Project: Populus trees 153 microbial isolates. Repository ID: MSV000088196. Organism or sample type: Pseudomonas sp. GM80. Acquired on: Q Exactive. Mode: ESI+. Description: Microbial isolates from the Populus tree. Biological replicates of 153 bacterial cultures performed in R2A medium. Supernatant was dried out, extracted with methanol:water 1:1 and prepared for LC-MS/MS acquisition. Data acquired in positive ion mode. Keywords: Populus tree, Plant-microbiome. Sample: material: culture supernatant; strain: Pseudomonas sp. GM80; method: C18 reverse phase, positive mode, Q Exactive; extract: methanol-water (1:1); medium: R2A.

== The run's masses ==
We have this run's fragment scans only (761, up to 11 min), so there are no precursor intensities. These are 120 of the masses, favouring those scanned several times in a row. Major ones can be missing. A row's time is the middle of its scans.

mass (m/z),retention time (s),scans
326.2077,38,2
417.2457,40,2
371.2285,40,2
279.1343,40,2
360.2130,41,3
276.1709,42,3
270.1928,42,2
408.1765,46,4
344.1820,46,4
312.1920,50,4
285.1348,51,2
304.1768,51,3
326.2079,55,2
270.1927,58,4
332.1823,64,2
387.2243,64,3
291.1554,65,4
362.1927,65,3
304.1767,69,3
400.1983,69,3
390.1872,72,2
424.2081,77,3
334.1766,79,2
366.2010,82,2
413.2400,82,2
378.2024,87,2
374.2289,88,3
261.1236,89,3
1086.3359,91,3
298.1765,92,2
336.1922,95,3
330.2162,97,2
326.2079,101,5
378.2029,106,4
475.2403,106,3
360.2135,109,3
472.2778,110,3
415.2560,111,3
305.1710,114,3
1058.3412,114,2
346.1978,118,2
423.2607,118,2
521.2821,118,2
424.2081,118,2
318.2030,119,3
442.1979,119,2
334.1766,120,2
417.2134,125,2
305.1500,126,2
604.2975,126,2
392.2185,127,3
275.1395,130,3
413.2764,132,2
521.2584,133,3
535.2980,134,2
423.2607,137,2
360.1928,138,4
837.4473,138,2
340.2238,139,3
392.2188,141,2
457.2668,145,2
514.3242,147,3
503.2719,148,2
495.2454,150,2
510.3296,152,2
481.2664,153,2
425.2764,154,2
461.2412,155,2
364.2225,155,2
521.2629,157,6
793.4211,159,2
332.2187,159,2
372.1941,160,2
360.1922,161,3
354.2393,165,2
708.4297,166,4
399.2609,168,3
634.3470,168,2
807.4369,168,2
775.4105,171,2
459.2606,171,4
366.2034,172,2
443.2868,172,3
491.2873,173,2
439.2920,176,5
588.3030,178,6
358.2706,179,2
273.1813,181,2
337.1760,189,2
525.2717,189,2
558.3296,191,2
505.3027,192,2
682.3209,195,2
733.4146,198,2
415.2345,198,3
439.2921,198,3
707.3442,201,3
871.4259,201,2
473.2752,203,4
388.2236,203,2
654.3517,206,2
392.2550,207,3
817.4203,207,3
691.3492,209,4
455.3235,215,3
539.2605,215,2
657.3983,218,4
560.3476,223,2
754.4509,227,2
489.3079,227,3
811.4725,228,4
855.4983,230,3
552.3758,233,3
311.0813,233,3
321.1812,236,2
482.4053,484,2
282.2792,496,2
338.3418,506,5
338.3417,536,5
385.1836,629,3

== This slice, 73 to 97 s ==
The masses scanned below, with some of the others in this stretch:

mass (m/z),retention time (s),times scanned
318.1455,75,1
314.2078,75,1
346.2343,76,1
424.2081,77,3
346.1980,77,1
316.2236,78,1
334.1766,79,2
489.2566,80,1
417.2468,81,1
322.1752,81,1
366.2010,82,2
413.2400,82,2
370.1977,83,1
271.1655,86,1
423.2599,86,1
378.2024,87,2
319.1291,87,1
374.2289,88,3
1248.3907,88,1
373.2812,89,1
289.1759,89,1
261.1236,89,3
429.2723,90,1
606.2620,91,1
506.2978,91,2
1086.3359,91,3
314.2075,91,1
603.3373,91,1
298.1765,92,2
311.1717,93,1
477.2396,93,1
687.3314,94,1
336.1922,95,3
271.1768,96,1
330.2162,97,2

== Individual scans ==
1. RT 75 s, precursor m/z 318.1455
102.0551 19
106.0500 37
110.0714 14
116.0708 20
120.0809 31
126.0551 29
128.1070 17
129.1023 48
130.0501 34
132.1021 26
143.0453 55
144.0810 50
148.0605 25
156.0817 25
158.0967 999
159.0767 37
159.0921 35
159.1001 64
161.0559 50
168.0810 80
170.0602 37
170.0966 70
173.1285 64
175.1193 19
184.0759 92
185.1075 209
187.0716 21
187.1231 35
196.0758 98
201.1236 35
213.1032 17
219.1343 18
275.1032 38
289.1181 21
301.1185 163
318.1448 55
Ion C16H20N3O4+, likely [M+H]+ of C16H19N3O4; structure open. Class: Harmala alkaloids.
Assigned peaks: 318.1448 = C16H20N3O4+ precursor; 301.1185 = C16H17N2O4+ (loss of NH3); 196.0758 = C13H10NO+ (loss of C3H10N2O3); 185.1075 = C12H13N2+ (loss of C4H7NO4); 184.0759 = C12H10NO+ (loss of C4H10N2O3); 170.0966 = C12H12N+ (loss of C4H8N2O4); 168.0810 = C12H10N+ (loss of C4H10N2O4); 161.0559 = C5H9N2O4+ (loss of C11H11N); 158.0967 = C11H12N+ (loss of C5H8N2O4); 144.0810 = C10H10N+ (loss of C6H10N2O4); 143.0453 = C5H7N2O3+ (loss of C11H13NO)
Structure candidates for C16H19N3O4 [M+H]+, most likely first: CC1NC(C(=O)NC(CO)C(=O)O)Cc2c1[nH]c1ccccc21 (in silico) 0.14; something else 0.86

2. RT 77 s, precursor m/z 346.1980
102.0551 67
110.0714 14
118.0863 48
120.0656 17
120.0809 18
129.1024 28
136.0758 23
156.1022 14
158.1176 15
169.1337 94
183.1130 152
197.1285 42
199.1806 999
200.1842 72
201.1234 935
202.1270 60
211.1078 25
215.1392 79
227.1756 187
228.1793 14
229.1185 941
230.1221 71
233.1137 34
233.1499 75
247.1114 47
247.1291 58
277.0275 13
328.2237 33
Ion C15H28N3O6+, likely [M+H]+ of C15H27N3O6; structure open.
Assigned peaks: 247.1291 = C10H19N2O5+ (loss of C5H9NO); 233.1499 = C10H21N2O4+ (loss of C5H7NO2); 229.1185 = C10H17N2O4+ (loss of C5H11NO2); 227.1756 = C12H23N2O2+ (loss of C3H5NO4); 215.1392 = C10H19N2O3+ (loss of C5H9NO3); 201.1234 = C9H17N2O3+ (loss of C6H11NO3); 199.1806 = C11H23N2O+ (loss of C4H5NO5); 197.1285 = C10H17N2O2+ (loss of C5H11NO4); 183.1130 = C9H15N2O2+ (loss of C6H13NO4); 169.1337 = C9H17N2O+ (loss of C6H11NO5); 118.0863 = C5H12NO2+; 102.0551 = C4H8NO2+
Structure candidates for C15H27N3O6 [M+H]+, most likely first: Glu-Val-Val, CC(C)C(NC(=O)C(NC(=O)C(N)CCC(=O)O)C(C)C)C(=O)O 0.10; Val-Glu-Val, CC(C)C(N)C(=O)NC(CCC(=O)O)C(=O)NC(C(=O)O)C(C)C 0.05; something else 0.85

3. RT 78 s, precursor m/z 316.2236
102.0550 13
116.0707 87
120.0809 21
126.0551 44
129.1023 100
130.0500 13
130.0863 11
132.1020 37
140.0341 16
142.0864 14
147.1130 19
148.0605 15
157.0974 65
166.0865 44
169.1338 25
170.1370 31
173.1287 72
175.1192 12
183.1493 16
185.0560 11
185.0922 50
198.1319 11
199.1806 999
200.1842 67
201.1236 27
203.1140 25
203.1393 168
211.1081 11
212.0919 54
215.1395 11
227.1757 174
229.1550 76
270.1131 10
Ion C15H30N3O4+, likely [M+H]+ of C15H29N3O4; structure open.
Assigned peaks: 229.1550 = C11H21N2O3+ (loss of C4H9NO); 227.1757 = C12H23N2O2+ (loss of C3H7NO2); 203.1393 = C9H19N2O3+ (loss of C6H11NO); 199.1806 = C11H23N2O+ (loss of C4H7NO3); 185.0922 = C8H13N2O3+ (loss of C7H17NO); 173.1287 = C8H17N2O2+ (loss of C7H13NO2); 166.0865 = C9H12NO2+; 157.0974 = C7H13N2O2+ (loss of C8H17NO2); 126.0551 = C6H8NO2+ (loss of C9H22N2O2); 116.0707 = C5H10NO2+

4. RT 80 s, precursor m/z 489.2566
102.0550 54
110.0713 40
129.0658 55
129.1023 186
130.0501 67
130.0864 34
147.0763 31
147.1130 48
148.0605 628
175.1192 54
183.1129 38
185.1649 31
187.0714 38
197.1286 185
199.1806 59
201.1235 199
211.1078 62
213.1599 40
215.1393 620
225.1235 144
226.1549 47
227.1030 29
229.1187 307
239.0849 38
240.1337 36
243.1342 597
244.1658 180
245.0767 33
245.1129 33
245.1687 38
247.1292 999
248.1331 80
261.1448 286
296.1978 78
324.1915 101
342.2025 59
Ion C21H37N4O9+, likely [M+H]+ of C21H36N4O9; structure open. Class: Polypeptides.
Assigned peaks: 342.2025 = C16H28N3O5+ (loss of C5H9NO4); 324.1915 = C16H26N3O4+ (loss of C5H11NO5); 296.1978 = C15H26N3O3+ (loss of C6H11NO6); 261.1448 = C11H21N2O5+; 247.1292 = C10H19N2O5+; 244.1658 = C11H22N3O3+; 243.1342 = C11H19N2O4+; 229.1187 = C10H17N2O4+; 226.1549 = C11H20N3O2+; 225.1235 = C11H17N2O3+; 215.1393 = C10H19N2O3+; 211.1078 = C10H15N2O3+; 201.1235 = C9H17N2O3+; 199.1806 = C11H23N2O+; 197.1286 = C10H17N2O2+; 175.1192 = C6H15N4O2+; 148.0605 = C5H10NO4+; 147.1130 = C6H15N2O2+; 130.0501 = C5H8NO3+; 129.0658 = C5H9N2O2+; 110.0713 = C5H8N3+; 102.0550 = C4H8NO2+

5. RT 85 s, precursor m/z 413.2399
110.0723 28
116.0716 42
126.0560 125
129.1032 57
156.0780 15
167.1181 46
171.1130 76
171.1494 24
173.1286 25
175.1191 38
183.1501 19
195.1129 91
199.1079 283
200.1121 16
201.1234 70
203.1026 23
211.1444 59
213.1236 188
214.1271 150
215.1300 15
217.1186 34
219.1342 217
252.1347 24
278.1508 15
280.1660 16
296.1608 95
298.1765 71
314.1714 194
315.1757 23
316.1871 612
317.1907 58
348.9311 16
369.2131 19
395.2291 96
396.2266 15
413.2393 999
Ion C19H33N4O6+, likely [M+H]+ of C19H32N4O6; structure open. Class: Polypeptides.
Assigned peaks: 413.2393 = C19H33N4O6+ precursor; 395.2291 = C19H31N4O5+ (loss of H2O); 316.1871 = C14H26N3O5+ (loss of C5H7NO); 314.1714 = C14H24N3O5+ (loss of C5H9NO); 298.1765 = C14H24N3O4+ (loss of C5H9NO2); 296.1608 = C14H22N3O4+ (loss of C5H11NO2); 219.1342 = C9H19N2O4+ (loss of C10H14N2O2); 217.1186 = C9H17N2O4+ (loss of C10H16N2O2); 213.1236 = C10H17N2O3+; 211.1444 = C11H19N2O2+; 201.1234 = C9H17N2O3+; 199.1079 = C9H15N2O3+; 195.1129 = C10H15N2O2+; 175.1191 = C6H15N4O2+; 173.1286 = C8H17N2O2+; 171.1130 = C8H15N2O2+; 167.1181 = C9H15N2O+; 126.0560 = C6H8NO2+; 116.0716 = C5H10NO2+
Structure candidates for C19H32N4O6 [M+H]+, most likely first: CC(C)C(NC(=O)C(NC(=O)C1CCCN1C(=O)C1CCCN1)C(C)O)C(=O)O (in silico) 0.20; something else 0.80

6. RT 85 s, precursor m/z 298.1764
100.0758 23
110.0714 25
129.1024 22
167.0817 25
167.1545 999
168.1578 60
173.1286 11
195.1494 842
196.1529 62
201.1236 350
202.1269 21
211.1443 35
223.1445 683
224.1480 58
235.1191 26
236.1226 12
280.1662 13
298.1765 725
Best ion formula, uncertain: C14H24N3O4+.
Assigned peaks: 298.1765 = C14H24N3O4+ precursor; 223.1445 = C12H19N2O2+ (loss of C2H5NO2); 201.1236 = C9H17N2O3+ (loss of C5H7NO); 195.1494 = C11H19N2O+ (loss of C3H5NO3); 167.1545 = C10H19N2+ (loss of C4H5NO4)

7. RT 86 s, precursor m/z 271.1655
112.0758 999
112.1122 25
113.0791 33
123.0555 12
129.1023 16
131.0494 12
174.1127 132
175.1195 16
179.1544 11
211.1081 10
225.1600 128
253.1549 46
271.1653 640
Ion C13H23N2O4+, likely [M+H]+ of C13H22N2O4; structure open. Class: Carboxylic acids and derivatives.
Assigned peaks: 271.1653 = C13H23N2O4+ precursor; 253.1549 = C13H21N2O3+ (loss of H2O); 225.1600 = C12H21N2O2+ (loss of CH2O2); 174.1127 = C8H16NO3+ (loss of C5H7NO); 112.0758 = C6H10NO+ (loss of C7H13NO3)

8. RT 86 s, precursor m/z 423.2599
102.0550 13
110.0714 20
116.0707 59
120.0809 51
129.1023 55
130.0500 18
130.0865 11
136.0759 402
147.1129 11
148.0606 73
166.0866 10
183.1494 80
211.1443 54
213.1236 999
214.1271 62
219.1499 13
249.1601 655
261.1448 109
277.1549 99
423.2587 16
Ion C21H35N4O5+, likely [M+H]+ of C21H34N4O5; structure open. Class: Polypeptides.
Assigned peaks: 423.2587 = C21H35N4O5+ precursor; 277.1549 = C15H21N2O3+ (loss of C6H14N2O2); 261.1448 = C11H21N2O5+ (loss of C10H14N2); 249.1601 = C14H21N2O2+ (loss of C7H14N2O3); 213.1236 = C10H17N2O3+; 211.1443 = C11H19N2O2+; 183.1494 = C10H19N2O+; 148.0606 = C5H10NO4+; 116.0707 = C5H10NO2+
Structure candidates for C21H34N4O5 [M+H]+, most likely first: CCC(C)C(NC(=O)C1CCCN1)C(=O)N1CCCC1C(=O)N1CCCC1C(=O)O (in silico) 0.07; CC(C)CC(NC(=O)C1CCCN1)C(=O)N1CCCC1C(=O)N1CCCC1C(=O)O (in silico) 0.05; something else 0.88

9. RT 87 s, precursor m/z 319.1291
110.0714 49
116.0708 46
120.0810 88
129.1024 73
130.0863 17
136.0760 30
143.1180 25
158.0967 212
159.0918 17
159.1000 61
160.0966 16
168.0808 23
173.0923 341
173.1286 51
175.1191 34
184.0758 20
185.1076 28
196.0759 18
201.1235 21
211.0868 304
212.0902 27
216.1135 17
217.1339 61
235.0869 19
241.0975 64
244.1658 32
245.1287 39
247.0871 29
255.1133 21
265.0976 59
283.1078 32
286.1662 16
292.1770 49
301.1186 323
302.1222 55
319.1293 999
Best ion formula, uncertain: C16H19N2O5+.
Assigned peaks: 319.1293 = C16H19N2O5+ precursor; 301.1186 = C16H17N2O4+ (loss of H2O); 283.1078 = C16H15N2O3+ (loss of 2 H2O); 265.0976 = C16H13N2O2+ (loss of 3 H2O); 255.1133 = C15H15N2O2+ (loss of CH2O2 + H2O); 247.0871 = C16H11N2O+; 245.1287 = C14H17N2O2+ (loss of C2H2O3); 241.0975 = C14H13N2O2+ (loss of C2H6O3); 235.0869 = C15H11N2O+; 217.1339 = C13H17N2O+ (loss of C3H2O4); 211.0868 = C13H11N2O+ (loss of C3H8O4); 196.0759 = C13H10NO+ (loss of C3H9NO4); 185.1076 = C12H13N2+ (loss of C4H6O5); 184.0758 = C12H10NO+ (loss of C4H9NO4); 173.0923 = C7H13N2O3+ (loss of C9H6O2); 168.0808 = C12H10N+ (loss of C4H9NO5); 160.0966 = C7H14NO3+ (loss of C9H5NO2); 159.0918 = C10H11N2+ (loss of C6H8O5); 158.0967 = C11H12N+ (loss of C5H7NO5); 130.0863 = C6H12NO2+ (loss of C10H7NO3); 116.0708 = C5H10NO2+

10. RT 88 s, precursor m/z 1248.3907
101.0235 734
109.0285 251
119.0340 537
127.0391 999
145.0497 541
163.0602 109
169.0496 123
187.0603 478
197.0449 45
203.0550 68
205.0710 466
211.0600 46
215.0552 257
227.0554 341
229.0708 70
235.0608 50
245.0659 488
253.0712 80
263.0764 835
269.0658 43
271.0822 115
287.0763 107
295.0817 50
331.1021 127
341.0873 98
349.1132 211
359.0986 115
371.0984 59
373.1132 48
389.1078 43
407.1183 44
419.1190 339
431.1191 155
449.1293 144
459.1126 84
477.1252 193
Fragments with one fitting formula: 163.0602 C6H11O5+, 145.0497 C6H9O4+, 127.0391 C6H7O3+, 119.0340 C4H7O4+, 109.0285 C6H5O2+, 101.0235 C4H5O3+. Formula: undetermined. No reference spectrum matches.

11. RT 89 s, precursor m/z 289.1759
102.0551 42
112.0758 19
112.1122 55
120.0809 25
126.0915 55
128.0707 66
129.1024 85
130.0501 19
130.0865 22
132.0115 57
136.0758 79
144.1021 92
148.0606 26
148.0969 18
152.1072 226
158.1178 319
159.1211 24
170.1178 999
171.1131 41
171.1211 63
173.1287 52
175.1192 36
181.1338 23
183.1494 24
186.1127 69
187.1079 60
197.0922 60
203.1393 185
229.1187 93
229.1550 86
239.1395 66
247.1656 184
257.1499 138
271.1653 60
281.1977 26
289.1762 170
Ion C13H25N2O5+, likely [M+H]+ of C13H24N2O5; structure open.
Assigned peaks: 289.1762 = C13H25N2O5+ precursor; 271.1653 = C13H23N2O4+ (loss of H2O); 257.1499 = C12H21N2O4+ (loss of CH4O); 247.1656 = C11H23N2O4+ (loss of C2H2O); 239.1395 = C12H19N2O3+; 229.1550 = C11H21N2O3+ (loss of C2H4O2); 229.1187 = C10H17N2O4+ (loss of C3H8O); 203.1393 = C9H19N2O3+ (loss of C4H6O2); 187.1079 = C8H15N2O3+ (loss of C5H10O2); 186.1127 = C9H16NO3+ (loss of C4H9NO2); 173.1287 = C8H17N2O2+ (loss of C5H8O3); 171.1131 = C8H15N2O2+ (loss of C5H10O3); 170.1178 = C9H16NO2+ (loss of C4H9NO3); 158.1178 = C8H16NO2+ (loss of C5H9NO3); 152.1072 = C9H14NO+ (loss of C4H11NO4); 144.1021 = C7H14NO2+ (loss of C6H11NO3); 128.0707 = C6H10NO2+ (loss of C7H15NO3); 126.0915 = C7H12NO+ (loss of C6H13NO4); 112.1122 = C7H14N+ (loss of C6H11NO5); 102.0551 = C4H8NO2+ (loss of C9H17NO3)

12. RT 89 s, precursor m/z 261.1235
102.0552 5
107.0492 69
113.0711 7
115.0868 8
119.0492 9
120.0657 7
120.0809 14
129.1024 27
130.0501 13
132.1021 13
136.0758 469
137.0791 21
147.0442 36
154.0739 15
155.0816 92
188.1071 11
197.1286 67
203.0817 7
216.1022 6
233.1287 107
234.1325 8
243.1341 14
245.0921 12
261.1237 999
C14H16N2O3, [M+H]+: cyclo(tyrosyl-prolyl) or an isomer (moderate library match). O=C1C(Cc2ccc(O)cc2)N=C(O)C2CCCN12. (Organic acids and derivatives / Carboxylic acids and derivatives).
Assigned peaks: 261.1237 = C14H17N2O3+ precursor; 233.1287 = C13H17N2O2+ (loss of CO); 188.1071 = C12H14NO+ (loss of C2H3NO2); 155.0816 = C7H11N2O2+ (loss of C7H6O); 147.0442 = C9H7O2+ (loss of C5H10N2O); 119.0492 = C8H7O+ (loss of C6H10N2O2); 113.0711 = C5H9N2O+ (loss of C9H8O2); 107.0492 = C7H7O+ (loss of C7H10N2O2)

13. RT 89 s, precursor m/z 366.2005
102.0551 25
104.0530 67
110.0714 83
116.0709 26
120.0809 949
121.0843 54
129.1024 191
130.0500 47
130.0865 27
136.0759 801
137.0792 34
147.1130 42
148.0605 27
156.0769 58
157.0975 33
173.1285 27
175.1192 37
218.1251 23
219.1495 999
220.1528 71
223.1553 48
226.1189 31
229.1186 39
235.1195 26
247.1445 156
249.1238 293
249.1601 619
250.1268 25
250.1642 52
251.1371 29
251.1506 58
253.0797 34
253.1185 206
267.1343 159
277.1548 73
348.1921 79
Ion C18H28N3O5+, likely [M+H]+ of C18H27N3O5; structure open. Class: Polypeptides.
Assigned peaks: 348.1921 = C18H26N3O4+ (loss of H2O); 277.1548 = C15H21N2O3+ (loss of C3H7NO2); 267.1343 = C13H19N2O4+ (loss of C5H9NO); 253.1185 = C12H17N2O4+ (loss of C6H11NO); 249.1601 = C14H21N2O2+ (loss of C4H7NO3); 249.1238 = C13H17N2O3+ (loss of C5H11NO2); 247.1445 = C14H19N2O2+ (loss of C4H9NO3); 219.1495 = C13H19N2O+ (loss of C5H9NO4); 156.0769 = C6H10N3O2+; 147.1130 = C6H15N2O2+; 130.0500 = C5H8NO3+; 110.0714 = C5H8N3+

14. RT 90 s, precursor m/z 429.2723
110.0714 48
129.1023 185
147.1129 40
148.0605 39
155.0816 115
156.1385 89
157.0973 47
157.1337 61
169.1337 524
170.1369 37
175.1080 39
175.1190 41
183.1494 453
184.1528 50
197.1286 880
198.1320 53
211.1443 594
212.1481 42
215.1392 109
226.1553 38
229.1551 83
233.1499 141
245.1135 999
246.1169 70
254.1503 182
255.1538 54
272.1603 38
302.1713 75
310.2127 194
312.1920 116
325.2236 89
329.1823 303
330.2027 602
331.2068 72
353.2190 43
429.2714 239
Composition C20H37N4O6+; not identified further. Class: Polypeptides.
Assigned peaks: 429.2714 = C20H37N4O6+ precursor; 353.2190 = C17H29N4O4+ (loss of C3H8O2); 330.2027 = C15H28N3O5+ (loss of C5H9NO); 329.1823 = C14H25N4O5+ (loss of C6H12O); 325.2236 = C16H29N4O3+ (loss of C4H8O3); 312.1920 = C15H26N3O4+ (loss of C5H11NO2); 310.2127 = C16H28N3O3+ (loss of C4H9NO3); 302.1713 = C13H24N3O5+ (loss of C7H13NO); 254.1503 = C12H20N3O3+ (loss of C8H17NO3); 245.1135 = C10H17N2O5+ (loss of C10H20N2O); 233.1499 = C10H21N2O4+ (loss of C10H16N2O2); 229.1551 = C11H21N2O3+; 215.1392 = C10H19N2O3+; 211.1443 = C11H19N2O2+; 197.1286 = C10H17N2O2+; 183.1494 = C10H19N2O+; 175.1190 = C6H15N4O2+; 169.1337 = C9H17N2O+; 157.1337 = C8H17N2O+; 157.0973 = C7H13N2O2+; 156.1385 = C9H18NO+; 155.0816 = C7H11N2O2+; 147.1129 = C6H15N2O2+; 110.0714 = C5H8N3+

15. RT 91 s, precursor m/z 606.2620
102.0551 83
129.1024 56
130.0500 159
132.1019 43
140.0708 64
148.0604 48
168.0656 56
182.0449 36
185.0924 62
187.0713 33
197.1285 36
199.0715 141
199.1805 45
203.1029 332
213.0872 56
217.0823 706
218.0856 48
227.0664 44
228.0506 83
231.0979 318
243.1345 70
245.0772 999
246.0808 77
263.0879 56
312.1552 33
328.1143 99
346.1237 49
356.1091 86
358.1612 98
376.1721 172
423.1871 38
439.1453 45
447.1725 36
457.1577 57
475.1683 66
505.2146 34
Ion C24H40N5O13+, likely [M+H]+ of C24H39N5O13; structure open.
Assigned peaks: 475.1683 = C18H27N4O11+ (loss of C6H13NO2); 457.1577 = C18H25N4O10+ (loss of C6H15NO3); 439.1453 = C17H27O13+ (loss of C7H13N5); 376.1721 = C15H26N3O8+; 358.1612 = C15H24N3O7+; 356.1091 = C14H18N3O8+; 346.1237 = C13H20N3O8+; 328.1143 = C13H18N3O7+; 263.0879 = C9H15N2O7+; 245.0772 = C9H13N2O6+; 243.1345 = C11H19N2O4+; 231.0979 = C9H15N2O5+; 228.0506 = C9H10NO6+; 227.0664 = C9H11N2O5+; 217.0823 = C8H13N2O5+; 213.0872 = C9H13N2O4+; 203.1029 = C8H15N2O4+; 199.1805 = C11H23N2O+; 199.0715 = C8H11N2O4+; 185.0924 = C8H13N2O3+; 168.0656 = C8H10NO3+; 148.0604 = C5H10NO4+; 140.0708 = C7H10NO2+; 132.1019 = C6H14NO2+; 130.0500 = C5H8NO3+; 102.0551 = C4H8NO2+

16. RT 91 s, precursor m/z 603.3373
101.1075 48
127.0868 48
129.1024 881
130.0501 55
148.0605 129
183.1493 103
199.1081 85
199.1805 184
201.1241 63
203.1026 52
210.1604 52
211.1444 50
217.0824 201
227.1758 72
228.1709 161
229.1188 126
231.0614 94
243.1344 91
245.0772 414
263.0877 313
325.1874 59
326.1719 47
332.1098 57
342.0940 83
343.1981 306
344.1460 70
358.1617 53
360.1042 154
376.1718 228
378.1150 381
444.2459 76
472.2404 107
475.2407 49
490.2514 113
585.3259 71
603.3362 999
Ion C26H47N6O10+, likely [M+H]+ of C26H46N6O10; structure open.
Assigned peaks: 603.3362 = C26H47N6O10+ precursor; 585.3259 = C26H45N6O9+ (loss of H2O); 490.2514 = C20H36N5O9+ (loss of C6H11NO); 475.2407 = C20H35N4O9+ (loss of C6H12N2O); 472.2404 = C20H34N5O8+ (loss of C6H13NO2); 444.2459 = C19H34N5O7+ (loss of C7H13NO3); 378.1150 = C13H20N3O10+; 376.1718 = C15H26N3O8+; 360.1042 = C13H18N3O9+; 358.1617 = C15H24N3O7+; 344.1460 = C14H22N3O7+; 343.1981 = C15H27N4O5+; 342.0940 = C13H16N3O8+; 332.1098 = C12H18N3O8+; 326.1719 = C15H24N3O5+; 325.1874 = C15H25N4O4+; 263.0877 = C9H15N2O7+; 245.0772 = C9H13N2O6+; 243.1344 = C11H19N2O4+; 231.0614 = C8H11N2O6+; 229.1188 = C10H17N2O4+; 228.1709 = C11H22N3O2+; 227.1758 = C12H23N2O2+; 211.1444 = C11H19N2O2+; 210.1604 = C11H20N3O+; 203.1026 = C8H15N2O4+; 201.1241 = C9H17N2O3+; 199.1805 = C11H23N2O+; 199.1081 = C9H15N2O3+; 183.1493 = C10H19N2O+; 148.0605 = C5H10NO4+; 130.0501 = C5H8NO3+; 127.0868 = C6H11N2O+; 101.1075 = C5H13N2+

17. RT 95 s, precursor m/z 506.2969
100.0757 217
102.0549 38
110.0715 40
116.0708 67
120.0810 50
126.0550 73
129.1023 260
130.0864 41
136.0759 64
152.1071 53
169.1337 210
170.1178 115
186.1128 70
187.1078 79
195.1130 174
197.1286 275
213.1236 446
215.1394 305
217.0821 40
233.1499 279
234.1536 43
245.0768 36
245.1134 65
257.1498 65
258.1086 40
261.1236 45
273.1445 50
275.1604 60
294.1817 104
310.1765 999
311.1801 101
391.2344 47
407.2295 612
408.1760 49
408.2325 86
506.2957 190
Ion C25H40N5O6+, likely [M+H]+ of C25H39N5O6; structure open. Class: Polypeptides.
Assigned peaks: 506.2957 = C25H40N5O6+ precursor; 407.2295 = C20H31N4O5+ (loss of C5H9NO); 391.2344 = C20H31N4O4+ (loss of C5H9NO2); 310.1765 = C15H24N3O4+ (loss of C10H16N2O2); 294.1817 = C15H24N3O3+; 275.1604 = C12H23N2O5+; 273.1445 = C12H21N2O5+; 261.1236 = C14H17N2O3+; 258.1086 = C10H16N3O5+; 257.1498 = C12H21N2O4+; 245.1134 = C10H17N2O5+; 233.1499 = C10H21N2O4+; 215.1394 = C10H19N2O3+; 213.1236 = C10H17N2O3+; 197.1286 = C10H17N2O2+; 195.1130 = C10H15N2O2+; 187.1078 = C8H15N2O3+; 186.1128 = C9H16NO3+; 170.1178 = C9H16NO2+; 169.1337 = C9H17N2O+; 152.1071 = C9H14NO+; 130.0864 = C6H12NO2+; 126.0550 = C6H8NO2+; 116.0708 = C5H10NO2+; 110.0715 = C5H8N3+; 100.0757 = C5H10NO+
Structure candidates for C25H39N5O6 [M+H]+, most likely first: CC(C)C(N)C(=O)N1CCCC1C(=O)N1CCCC1C(=O)N1CCCC1C(=O)N1CCCC1C(=O)O (in silico) 0.20; something else 0.80

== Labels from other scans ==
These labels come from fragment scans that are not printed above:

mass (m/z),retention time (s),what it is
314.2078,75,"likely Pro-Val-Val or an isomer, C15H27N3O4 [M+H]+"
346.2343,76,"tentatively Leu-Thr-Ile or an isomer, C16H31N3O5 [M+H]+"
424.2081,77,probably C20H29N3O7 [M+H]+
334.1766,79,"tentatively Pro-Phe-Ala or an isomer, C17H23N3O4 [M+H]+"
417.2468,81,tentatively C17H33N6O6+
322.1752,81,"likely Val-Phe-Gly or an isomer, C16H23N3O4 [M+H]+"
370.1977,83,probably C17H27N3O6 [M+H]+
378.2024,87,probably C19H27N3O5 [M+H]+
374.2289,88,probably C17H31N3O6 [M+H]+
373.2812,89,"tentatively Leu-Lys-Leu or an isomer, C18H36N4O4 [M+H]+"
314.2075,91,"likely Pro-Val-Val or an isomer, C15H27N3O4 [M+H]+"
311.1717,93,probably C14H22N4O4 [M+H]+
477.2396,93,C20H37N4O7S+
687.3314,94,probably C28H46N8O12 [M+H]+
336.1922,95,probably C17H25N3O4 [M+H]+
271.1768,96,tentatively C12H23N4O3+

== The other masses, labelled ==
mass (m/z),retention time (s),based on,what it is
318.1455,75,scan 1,probably C16H19N3O4 [M+H]+
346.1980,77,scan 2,probably C15H27N3O6 [M+H]+
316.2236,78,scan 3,probably C15H29N3O4 [M+H]+
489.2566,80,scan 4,probably C21H36N4O9 [M+H]+
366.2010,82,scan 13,probably C18H27N3O5 [M+H]+
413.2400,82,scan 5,probably C19H32N4O6 [M+H]+
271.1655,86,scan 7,probably C13H22N2O4 [M+H]+
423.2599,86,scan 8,probably C21H34N4O5 [M+H]+
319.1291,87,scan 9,tentatively C16H19N2O5+
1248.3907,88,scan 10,no label
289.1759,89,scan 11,probably C13H24N2O5 [M+H]+
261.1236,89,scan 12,"tentatively cyclo(tyrosyl-prolyl) or an isomer, C14H16N2O3 [M+H]+"
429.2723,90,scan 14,C20H37N4O6+
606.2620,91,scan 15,probably C24H39N5O13 [M+H]+
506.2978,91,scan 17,probably C25H39N5O6 [M+H]+
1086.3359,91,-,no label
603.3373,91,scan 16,probably C26H46N6O10 [M+H]+
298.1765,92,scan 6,tentatively C14H24N3O4+
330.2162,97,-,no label